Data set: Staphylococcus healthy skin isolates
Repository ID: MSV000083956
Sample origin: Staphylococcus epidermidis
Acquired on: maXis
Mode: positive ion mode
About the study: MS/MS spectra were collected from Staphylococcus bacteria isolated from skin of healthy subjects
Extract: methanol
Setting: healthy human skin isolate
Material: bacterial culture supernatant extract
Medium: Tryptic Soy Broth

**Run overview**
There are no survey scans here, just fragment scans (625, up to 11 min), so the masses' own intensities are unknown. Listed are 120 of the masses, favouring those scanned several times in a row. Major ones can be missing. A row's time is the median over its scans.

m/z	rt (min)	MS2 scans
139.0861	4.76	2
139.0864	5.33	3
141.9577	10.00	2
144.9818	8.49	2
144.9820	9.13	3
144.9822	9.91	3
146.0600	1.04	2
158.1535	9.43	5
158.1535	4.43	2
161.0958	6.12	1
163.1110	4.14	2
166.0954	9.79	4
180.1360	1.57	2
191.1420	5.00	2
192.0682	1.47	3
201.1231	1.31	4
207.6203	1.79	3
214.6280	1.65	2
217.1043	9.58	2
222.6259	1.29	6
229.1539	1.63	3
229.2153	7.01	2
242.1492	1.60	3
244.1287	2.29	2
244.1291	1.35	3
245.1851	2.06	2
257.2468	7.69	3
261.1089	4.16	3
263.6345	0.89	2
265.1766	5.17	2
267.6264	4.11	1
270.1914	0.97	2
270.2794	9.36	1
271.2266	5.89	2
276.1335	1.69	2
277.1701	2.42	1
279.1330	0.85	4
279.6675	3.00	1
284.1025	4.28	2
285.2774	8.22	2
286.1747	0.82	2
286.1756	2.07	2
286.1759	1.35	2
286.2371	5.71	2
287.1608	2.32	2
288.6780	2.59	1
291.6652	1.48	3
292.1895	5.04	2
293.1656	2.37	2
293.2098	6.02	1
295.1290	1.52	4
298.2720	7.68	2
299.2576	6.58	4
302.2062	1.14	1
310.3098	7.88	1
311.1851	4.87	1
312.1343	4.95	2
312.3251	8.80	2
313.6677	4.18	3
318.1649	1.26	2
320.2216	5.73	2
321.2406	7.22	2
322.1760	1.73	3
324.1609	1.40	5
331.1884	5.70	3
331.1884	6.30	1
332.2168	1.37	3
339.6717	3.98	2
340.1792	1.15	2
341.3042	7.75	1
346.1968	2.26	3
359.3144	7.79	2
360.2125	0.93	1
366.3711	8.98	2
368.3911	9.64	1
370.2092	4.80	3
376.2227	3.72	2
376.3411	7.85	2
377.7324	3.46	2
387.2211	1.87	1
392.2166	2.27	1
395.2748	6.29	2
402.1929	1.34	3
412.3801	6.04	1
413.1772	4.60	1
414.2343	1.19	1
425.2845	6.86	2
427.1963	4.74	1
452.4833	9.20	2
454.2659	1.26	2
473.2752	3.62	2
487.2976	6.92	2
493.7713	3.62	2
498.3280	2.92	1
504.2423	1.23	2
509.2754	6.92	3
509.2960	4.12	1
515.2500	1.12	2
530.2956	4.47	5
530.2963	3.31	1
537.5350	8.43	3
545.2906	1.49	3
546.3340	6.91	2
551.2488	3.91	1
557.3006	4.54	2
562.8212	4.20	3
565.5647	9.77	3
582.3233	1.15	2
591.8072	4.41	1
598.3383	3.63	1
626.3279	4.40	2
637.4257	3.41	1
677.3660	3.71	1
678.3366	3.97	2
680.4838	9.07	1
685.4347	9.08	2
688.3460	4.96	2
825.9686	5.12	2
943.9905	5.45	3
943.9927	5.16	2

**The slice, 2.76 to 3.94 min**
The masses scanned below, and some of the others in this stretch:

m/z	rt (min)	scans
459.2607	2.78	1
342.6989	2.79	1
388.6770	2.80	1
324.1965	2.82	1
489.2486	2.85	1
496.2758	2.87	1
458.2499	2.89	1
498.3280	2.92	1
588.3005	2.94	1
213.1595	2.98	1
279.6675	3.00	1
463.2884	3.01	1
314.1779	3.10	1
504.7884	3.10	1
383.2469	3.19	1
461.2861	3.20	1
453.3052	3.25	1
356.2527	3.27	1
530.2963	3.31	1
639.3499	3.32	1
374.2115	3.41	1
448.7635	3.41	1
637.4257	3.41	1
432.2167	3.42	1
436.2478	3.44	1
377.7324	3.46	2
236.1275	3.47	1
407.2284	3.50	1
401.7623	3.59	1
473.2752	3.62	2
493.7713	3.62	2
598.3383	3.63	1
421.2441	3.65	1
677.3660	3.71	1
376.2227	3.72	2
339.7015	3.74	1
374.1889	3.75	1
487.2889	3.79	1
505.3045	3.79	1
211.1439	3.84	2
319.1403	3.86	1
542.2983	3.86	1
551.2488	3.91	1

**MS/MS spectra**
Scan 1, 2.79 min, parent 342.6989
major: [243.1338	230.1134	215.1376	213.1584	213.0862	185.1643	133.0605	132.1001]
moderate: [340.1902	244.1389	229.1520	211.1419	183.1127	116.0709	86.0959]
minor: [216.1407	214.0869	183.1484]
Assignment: By mass alone: 116.0709 C5H10NO2+, 86.0959 C5H12N+. Commonly read as 86.0959 (leucine or isoleucine immonium), though other structures fit. No confident formula. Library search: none.

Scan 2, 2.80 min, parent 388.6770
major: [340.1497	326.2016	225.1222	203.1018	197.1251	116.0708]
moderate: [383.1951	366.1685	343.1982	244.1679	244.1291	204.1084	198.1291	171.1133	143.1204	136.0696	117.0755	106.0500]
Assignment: By mass alone: 116.0708 C5H10NO2+. No confident formula. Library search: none.

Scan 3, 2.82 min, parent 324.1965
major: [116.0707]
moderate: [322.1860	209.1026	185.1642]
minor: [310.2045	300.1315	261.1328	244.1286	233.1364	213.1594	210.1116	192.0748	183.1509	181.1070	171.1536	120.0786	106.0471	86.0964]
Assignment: By mass alone: 116.0707 C5H10NO2+, 86.0964 C5H12N+. No confident formula. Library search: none.

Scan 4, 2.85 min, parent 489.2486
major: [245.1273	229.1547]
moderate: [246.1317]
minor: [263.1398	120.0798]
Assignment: Ion formula C28H33N4O4+; adduct and structure open. (p = 1.00). Likely class: Carboxylic acids and derivatives.
Fragment ions: m/z 245.1273 C14H17N2O2+; m/z 229.1547 C11H21N2O3+

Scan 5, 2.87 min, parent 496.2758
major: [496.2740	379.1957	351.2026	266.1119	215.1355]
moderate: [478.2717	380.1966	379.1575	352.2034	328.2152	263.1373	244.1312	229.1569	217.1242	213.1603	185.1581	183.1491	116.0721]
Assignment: C23H38N5O7+; most likely C23H37N5O7 as [M+H]+. No structure assigned. (p = 0.90). Likely class: Polypeptides. This scan alone may not settle the call.
Fragment ions: m/z 496.2740 precursor; m/z 379.1957 C18H27N4O5+ (C5H11NO2 lost); m/z 379.1575 C17H23N4O6+ (C6H15NO lost); m/z 217.1242 C14H17O2+; m/z 213.1603 C11H21N2O2+; m/z 183.1491 C10H19N2O+; m/z 116.0721 C5H10NO2+
Ranked candidates for C23H37N5O7 [M+H]+: CCC(C)C(NC(=O)C1CCCN1C(=O)CNC(=O)C1CCC(=O)N1)C(=O)NC(C(=O)O)C(C)C (in silico) 12%; CC(C)CC(NC(=O)C1CCCN1C(=O)CNC(=O)C1CCC(=O)N1)C(=O)NC(C(=O)O)C(C)C (in silico) 3%; something else 85%

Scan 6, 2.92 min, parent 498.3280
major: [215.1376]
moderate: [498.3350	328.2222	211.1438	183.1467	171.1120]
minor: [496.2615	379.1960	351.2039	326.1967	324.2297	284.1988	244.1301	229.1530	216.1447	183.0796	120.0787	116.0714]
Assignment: C24H44N5O6+; most likely C24H43N5O6 as [M+H]+. No structure assigned. (p = 0.83).
Fragment ions: m/z 284.1988 C14H26N3O3+; m/z 229.1530 C11H21N2O3+; m/z 216.1447 C8H18N5O2+; m/z 215.1376 C10H19N2O3+; m/z 211.1438 C11H19N2O2+; m/z 171.1120 C8H15N2O2+

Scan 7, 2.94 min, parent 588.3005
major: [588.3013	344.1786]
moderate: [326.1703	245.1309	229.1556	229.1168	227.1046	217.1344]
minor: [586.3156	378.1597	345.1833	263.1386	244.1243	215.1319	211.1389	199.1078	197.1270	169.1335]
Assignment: C29H42N5O8+; most likely C29H41N5O8 as [M+H]+. No structure assigned. This scan alone may not settle the call. (p = 0.86).
Fragment ions: m/z 588.3013 precursor; m/z 378.1597 C13H24N5O8+; m/z 263.1386 C14H19N2O3+; m/z 244.1243 C5H18N5O6+; m/z 229.1556 C11H21N2O3+; m/z 229.1168 C10H17N2O4+; m/z 217.1344 C13H17N2O+; m/z 211.1389 C6H19N4O4+; m/z 199.1078 C9H15N2O3+; m/z 197.1270 C10H17N2O2+; m/z 169.1335 C9H17N2O+

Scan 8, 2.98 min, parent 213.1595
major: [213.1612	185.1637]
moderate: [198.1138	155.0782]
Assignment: C11H21N2O2+; most likely C11H20N2O2 as [M+H]+. No structure assigned. (p = 0.77).
Fragment ions: m/z 213.1612 precursor; m/z 185.1637 C10H21N2O+ (CO lost)
Ranked candidates for C11H20N2O2 [M+H]+: 3-(2-methylpropyl)-6-propylpiperazine-2,5-dione, CCCC1NC(=O)C(CC(C)C)NC1=O 6%; 3-[(2S)-butan-2-yl]-6-propan-2-ylpiperazine-2,5-dione, CCC(C)C1NC(=O)C(C(C)C)NC1=O 4%; something else 90%

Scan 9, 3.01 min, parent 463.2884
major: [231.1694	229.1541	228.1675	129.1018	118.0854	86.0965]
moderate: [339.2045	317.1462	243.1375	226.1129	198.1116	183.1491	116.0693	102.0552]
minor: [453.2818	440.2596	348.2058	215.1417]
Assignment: Tentative composition C22H40N4NaO5+. Another ion of the same compound would help confirm this. (p = 0.69).
Fragment ions: m/z 317.1462 C15H22N2NaO4+ (C7H18N2O lost); m/z 228.1675 C9H23N3NaO2+; m/z 183.1491 C10H19N2O+; m/z 129.1018 C6H13N2O+; m/z 118.0854 C5H12NO2+; m/z 116.0693 C5H10NO2+; m/z 102.0552 C4H8NO2+; m/z 86.0965 C5H12N+

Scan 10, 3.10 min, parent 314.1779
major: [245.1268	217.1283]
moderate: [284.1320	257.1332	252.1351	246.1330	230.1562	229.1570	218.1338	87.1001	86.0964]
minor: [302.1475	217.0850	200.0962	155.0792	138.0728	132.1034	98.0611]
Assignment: By mass alone: 132.1034 C6H14NO2+, 86.0964 C5H12N+. Commonly read as 86.0964 (leucine or isoleucine immonium), though other structures fit. No confident formula. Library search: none.

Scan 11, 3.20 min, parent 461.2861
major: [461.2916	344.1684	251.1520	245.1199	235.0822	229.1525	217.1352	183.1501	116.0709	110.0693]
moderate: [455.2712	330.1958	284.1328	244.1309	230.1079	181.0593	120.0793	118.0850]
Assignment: By mass alone: 118.0850 C5H12NO2+, 116.0709 C5H10NO2+. No confident formula. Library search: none.

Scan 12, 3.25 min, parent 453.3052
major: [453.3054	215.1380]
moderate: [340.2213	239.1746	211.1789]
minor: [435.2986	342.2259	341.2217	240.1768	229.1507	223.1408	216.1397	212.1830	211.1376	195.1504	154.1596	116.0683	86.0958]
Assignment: C23H41N4O5+; most likely C23H40N4O5 as [M+H]+. No structure assigned. (p = 0.74).
Fragment ions: m/z 453.3054 precursor; m/z 435.2986 C23H39N4O4+ (H2O lost); m/z 340.2213 C17H30N3O4+ (C6H11NO lost); m/z 239.1746 C13H23N2O2+; m/z 223.1408 C7H19N4O4+; m/z 215.1380 C10H19N2O3+; m/z 211.1789 C12H23N2O+; m/z 195.1504 C11H19N2O+; m/z 154.1596 C10H20N+; m/z 86.0958 C5H12N+

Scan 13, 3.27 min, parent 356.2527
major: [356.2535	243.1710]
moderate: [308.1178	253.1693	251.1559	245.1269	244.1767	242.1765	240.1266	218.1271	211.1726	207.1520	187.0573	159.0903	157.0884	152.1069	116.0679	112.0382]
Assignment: Ion formula C18H34N3O4+; adduct and structure open. This scan alone may not settle the call.

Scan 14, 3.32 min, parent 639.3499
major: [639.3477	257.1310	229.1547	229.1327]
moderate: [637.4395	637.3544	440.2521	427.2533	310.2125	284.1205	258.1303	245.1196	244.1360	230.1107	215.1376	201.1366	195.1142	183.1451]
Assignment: C33H47N6O7+; most likely C33H46N6O7 as [M+H]+. No structure assigned. This scan alone may not settle the call. (p = 0.73).
Fragment ions: m/z 639.3477 precursor; m/z 229.1547 C11H21N2O3+; m/z 229.1327 C14H17N2O+; m/z 215.1376 C10H19N2O3+

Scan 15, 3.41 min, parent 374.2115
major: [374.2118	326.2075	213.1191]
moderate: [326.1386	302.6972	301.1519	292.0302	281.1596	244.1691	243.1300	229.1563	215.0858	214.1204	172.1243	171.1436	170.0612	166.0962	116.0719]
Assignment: Losses from the precursor: CH4S to 326.2075. By mass alone: 116.0719 C5H10NO2+. No confident formula. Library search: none.

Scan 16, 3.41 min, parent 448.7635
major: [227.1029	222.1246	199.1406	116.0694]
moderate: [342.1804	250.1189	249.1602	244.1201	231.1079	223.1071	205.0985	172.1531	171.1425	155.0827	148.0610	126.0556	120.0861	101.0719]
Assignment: By mass alone: 116.0694 C5H10NO2+, 101.0719 C4H9N2O+. No confident formula. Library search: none.

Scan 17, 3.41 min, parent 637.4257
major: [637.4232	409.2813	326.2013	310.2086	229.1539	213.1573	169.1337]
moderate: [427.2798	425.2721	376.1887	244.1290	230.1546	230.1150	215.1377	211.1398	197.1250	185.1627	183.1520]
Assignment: C32H57N6O7+; most likely C32H56N6O7 as [M+H]+. No structure assigned. (p = 0.79).
Fragment ions: m/z 637.4232 precursor; m/z 409.2813 C21H37N4O4+; m/z 376.1887 C19H26N3O5+; m/z 326.2013 C11H28N5O6+; m/z 244.1290 C10H18N3O4+; m/z 229.1539 C11H21N2O3+; m/z 215.1377 C10H19N2O3+; m/z 211.1398 C6H19N4O4+; m/z 197.1250 C5H17N4O4+; m/z 169.1337 C9H17N2O+

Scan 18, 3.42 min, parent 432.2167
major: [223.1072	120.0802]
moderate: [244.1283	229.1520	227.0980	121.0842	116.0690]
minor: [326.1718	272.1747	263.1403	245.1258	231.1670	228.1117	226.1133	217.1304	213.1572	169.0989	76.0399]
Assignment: By mass alone: 116.0690 C5H10NO2+, 76.0399 C2H6NO2+. No confident formula. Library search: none.

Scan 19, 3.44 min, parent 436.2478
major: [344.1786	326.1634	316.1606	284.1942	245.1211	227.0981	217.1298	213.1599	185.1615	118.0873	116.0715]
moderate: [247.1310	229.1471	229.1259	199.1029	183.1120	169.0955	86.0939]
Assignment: By mass alone: 118.0873 C5H12NO2+, 116.0715 C5H10NO2+. No confident formula. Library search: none.

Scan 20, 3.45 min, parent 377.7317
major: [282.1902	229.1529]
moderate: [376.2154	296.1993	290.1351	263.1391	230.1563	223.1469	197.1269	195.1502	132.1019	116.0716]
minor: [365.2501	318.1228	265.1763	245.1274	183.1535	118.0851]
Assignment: By mass alone: 118.0851 C5H12NO2+, 116.0716 C5H10NO2+. No confident formula. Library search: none.

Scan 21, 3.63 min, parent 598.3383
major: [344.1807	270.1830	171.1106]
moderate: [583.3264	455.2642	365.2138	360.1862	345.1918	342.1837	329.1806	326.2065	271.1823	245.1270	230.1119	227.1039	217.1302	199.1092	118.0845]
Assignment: By mass alone: 118.0845 C5H12NO2+. No confident formula. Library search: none.

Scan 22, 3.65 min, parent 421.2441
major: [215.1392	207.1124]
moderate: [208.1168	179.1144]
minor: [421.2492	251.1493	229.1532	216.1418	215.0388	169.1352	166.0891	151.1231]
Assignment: C21H33N4O5+; most likely C21H32N4O5 as [M+H]+. No structure assigned. (p = 0.81). Likely class: Carboxylic acids and derivatives.
Fragment ions: m/z 229.1532 C11H21N2O3+ (C10H12N2O2 lost); m/z 215.1392 C10H19N2O3+; m/z 207.1124 C11H15N2O2+; m/z 179.1144 C5H15N4O3+

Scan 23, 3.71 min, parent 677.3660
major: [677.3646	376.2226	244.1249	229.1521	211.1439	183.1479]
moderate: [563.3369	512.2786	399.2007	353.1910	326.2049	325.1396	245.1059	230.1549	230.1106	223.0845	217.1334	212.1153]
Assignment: C36H49N6O7+; most likely C36H48N6O7 as [M+H]+. No structure assigned. (p = 0.87). Likely class: Polypeptides. This scan alone may not settle the call.
Fragment ions: m/z 677.3646 precursor; m/z 244.1249 C5H18N5O6+; m/z 229.1521 C11H21N2O3+; m/z 217.1334 C13H17N2O+; m/z 211.1439 C11H19N2O2+; m/z 183.1479 C10H19N2O+

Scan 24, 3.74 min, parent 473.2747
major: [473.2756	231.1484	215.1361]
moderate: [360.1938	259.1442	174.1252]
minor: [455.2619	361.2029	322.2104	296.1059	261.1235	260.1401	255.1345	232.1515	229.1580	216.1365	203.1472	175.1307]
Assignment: Tentative composition C25H37N4O5+. (p = 0.78).
Fragment ions: m/z 473.2756 precursor; m/z 455.2619 C25H35N4O4+ (H2O lost); m/z 322.2104 C17H28N3O3+ (C8H9NO2 lost); m/z 261.1235 C14H17N2O3+; m/z 259.1442 C15H19N2O2+; m/z 255.1345 C12H19N2O4+; m/z 231.1484 C14H19N2O+; m/z 229.1580 C16H21O+

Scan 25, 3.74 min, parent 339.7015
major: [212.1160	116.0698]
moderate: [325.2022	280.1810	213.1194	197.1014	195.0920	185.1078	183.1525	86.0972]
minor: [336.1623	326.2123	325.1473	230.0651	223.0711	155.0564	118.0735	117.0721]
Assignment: By mass alone: 116.0698 C5H10NO2+, 86.0972 C5H12N+. No confident formula. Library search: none.

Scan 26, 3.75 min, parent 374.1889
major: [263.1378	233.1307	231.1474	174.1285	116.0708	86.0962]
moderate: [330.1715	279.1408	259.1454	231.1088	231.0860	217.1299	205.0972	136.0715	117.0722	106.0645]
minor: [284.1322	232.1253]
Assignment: By mass alone: 116.0708 C5H10NO2+, 86.0962 C5H12N+. Commonly read as 86.0962 (leucine or isoleucine immonium), though other structures fit. No confident formula. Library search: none.

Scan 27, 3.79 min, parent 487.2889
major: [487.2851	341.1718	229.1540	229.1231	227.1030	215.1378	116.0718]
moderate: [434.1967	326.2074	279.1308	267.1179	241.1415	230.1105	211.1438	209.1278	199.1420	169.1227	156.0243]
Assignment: C26H39N4O5+; most likely C26H38N4O5 as [M+H]+. No structure assigned. This scan alone may not settle the call. (p = 0.73).
Fragment ions: m/z 487.2851 precursor; m/z 341.1718 C21H25O4+ (C5H14N4O lost); m/z 279.1308 C14H19N2O4+; m/z 267.1179 C21H15+; m/z 241.1415 C13H21O4+; m/z 230.1105 C9H16N3O4+; m/z 229.1540 C11H21N2O3+; m/z 229.1231 C15H17O2+; m/z 227.1030 C10H15N2O4+; m/z 215.1378 C10H19N2O3+; m/z 211.1438 C11H19N2O2+; m/z 209.1278 C11H17N2O2+; m/z 199.1420 C10H19N2O2+; m/z 169.1227 C10H17O2+; m/z 116.0718 C5H10NO2+

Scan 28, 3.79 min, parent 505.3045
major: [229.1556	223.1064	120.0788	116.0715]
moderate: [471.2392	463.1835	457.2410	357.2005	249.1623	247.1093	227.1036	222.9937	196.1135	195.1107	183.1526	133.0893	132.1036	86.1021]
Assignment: By mass alone: 132.1036 C6H14NO2+, 116.0715 C5H10NO2+. No confident formula. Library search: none.

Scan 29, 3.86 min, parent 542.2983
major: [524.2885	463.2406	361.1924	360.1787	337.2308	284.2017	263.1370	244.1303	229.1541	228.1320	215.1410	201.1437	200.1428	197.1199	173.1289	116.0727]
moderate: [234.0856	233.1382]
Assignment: Losses from the precursor: H2O to 524.2885. No confident formula. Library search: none.

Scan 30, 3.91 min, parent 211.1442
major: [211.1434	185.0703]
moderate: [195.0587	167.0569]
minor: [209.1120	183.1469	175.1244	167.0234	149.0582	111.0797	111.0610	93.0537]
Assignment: Tentative composition C11H19N2O2+. This scan alone may not settle the call.

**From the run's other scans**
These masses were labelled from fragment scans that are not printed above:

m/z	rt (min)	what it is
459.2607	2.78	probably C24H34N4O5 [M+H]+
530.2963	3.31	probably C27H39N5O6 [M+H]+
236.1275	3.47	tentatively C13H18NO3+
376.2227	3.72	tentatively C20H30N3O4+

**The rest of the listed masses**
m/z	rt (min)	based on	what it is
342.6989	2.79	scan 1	unlabelled
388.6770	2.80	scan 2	unlabelled
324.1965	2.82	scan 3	unlabelled
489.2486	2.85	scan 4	C28H33N4O4+
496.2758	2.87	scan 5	probably C23H37N5O7 [M+H]+
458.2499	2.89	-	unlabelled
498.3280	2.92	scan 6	probably C24H43N5O6 [M+H]+
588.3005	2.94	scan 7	probably C29H41N5O8 [M+H]+
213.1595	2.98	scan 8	probably C11H20N2O2 [M+H]+
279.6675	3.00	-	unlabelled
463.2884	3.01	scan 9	tentatively C22H40N4NaO5+
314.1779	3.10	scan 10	unlabelled
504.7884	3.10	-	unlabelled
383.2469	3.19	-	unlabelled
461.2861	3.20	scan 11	unlabelled
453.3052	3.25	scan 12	probably C23H40N4O5 [M+H]+
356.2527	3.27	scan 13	probably C18H34N3O4+
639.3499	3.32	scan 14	probably C33H46N6O7 [M+H]+
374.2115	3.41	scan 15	unlabelled
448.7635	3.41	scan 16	unlabelled
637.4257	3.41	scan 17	probably C32H56N6O7 [M+H]+
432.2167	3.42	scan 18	unlabelled
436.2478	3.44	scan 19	unlabelled
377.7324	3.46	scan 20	unlabelled
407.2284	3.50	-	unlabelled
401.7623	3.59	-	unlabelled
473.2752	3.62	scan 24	tentatively C25H37N4O5+
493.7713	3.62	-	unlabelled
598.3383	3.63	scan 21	unlabelled
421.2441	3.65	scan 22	probably C21H32N4O5 [M+H]+
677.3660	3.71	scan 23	probably C36H48N6O7 [M+H]+
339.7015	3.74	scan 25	unlabelled
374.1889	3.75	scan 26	unlabelled
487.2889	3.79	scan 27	probably C26H38N4O5 [M+H]+
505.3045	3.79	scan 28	unlabelled
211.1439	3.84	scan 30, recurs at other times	tentatively C11H19N2O2+ (perhaps background, or a peak's tail)
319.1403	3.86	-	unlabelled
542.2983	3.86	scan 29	unlabelled
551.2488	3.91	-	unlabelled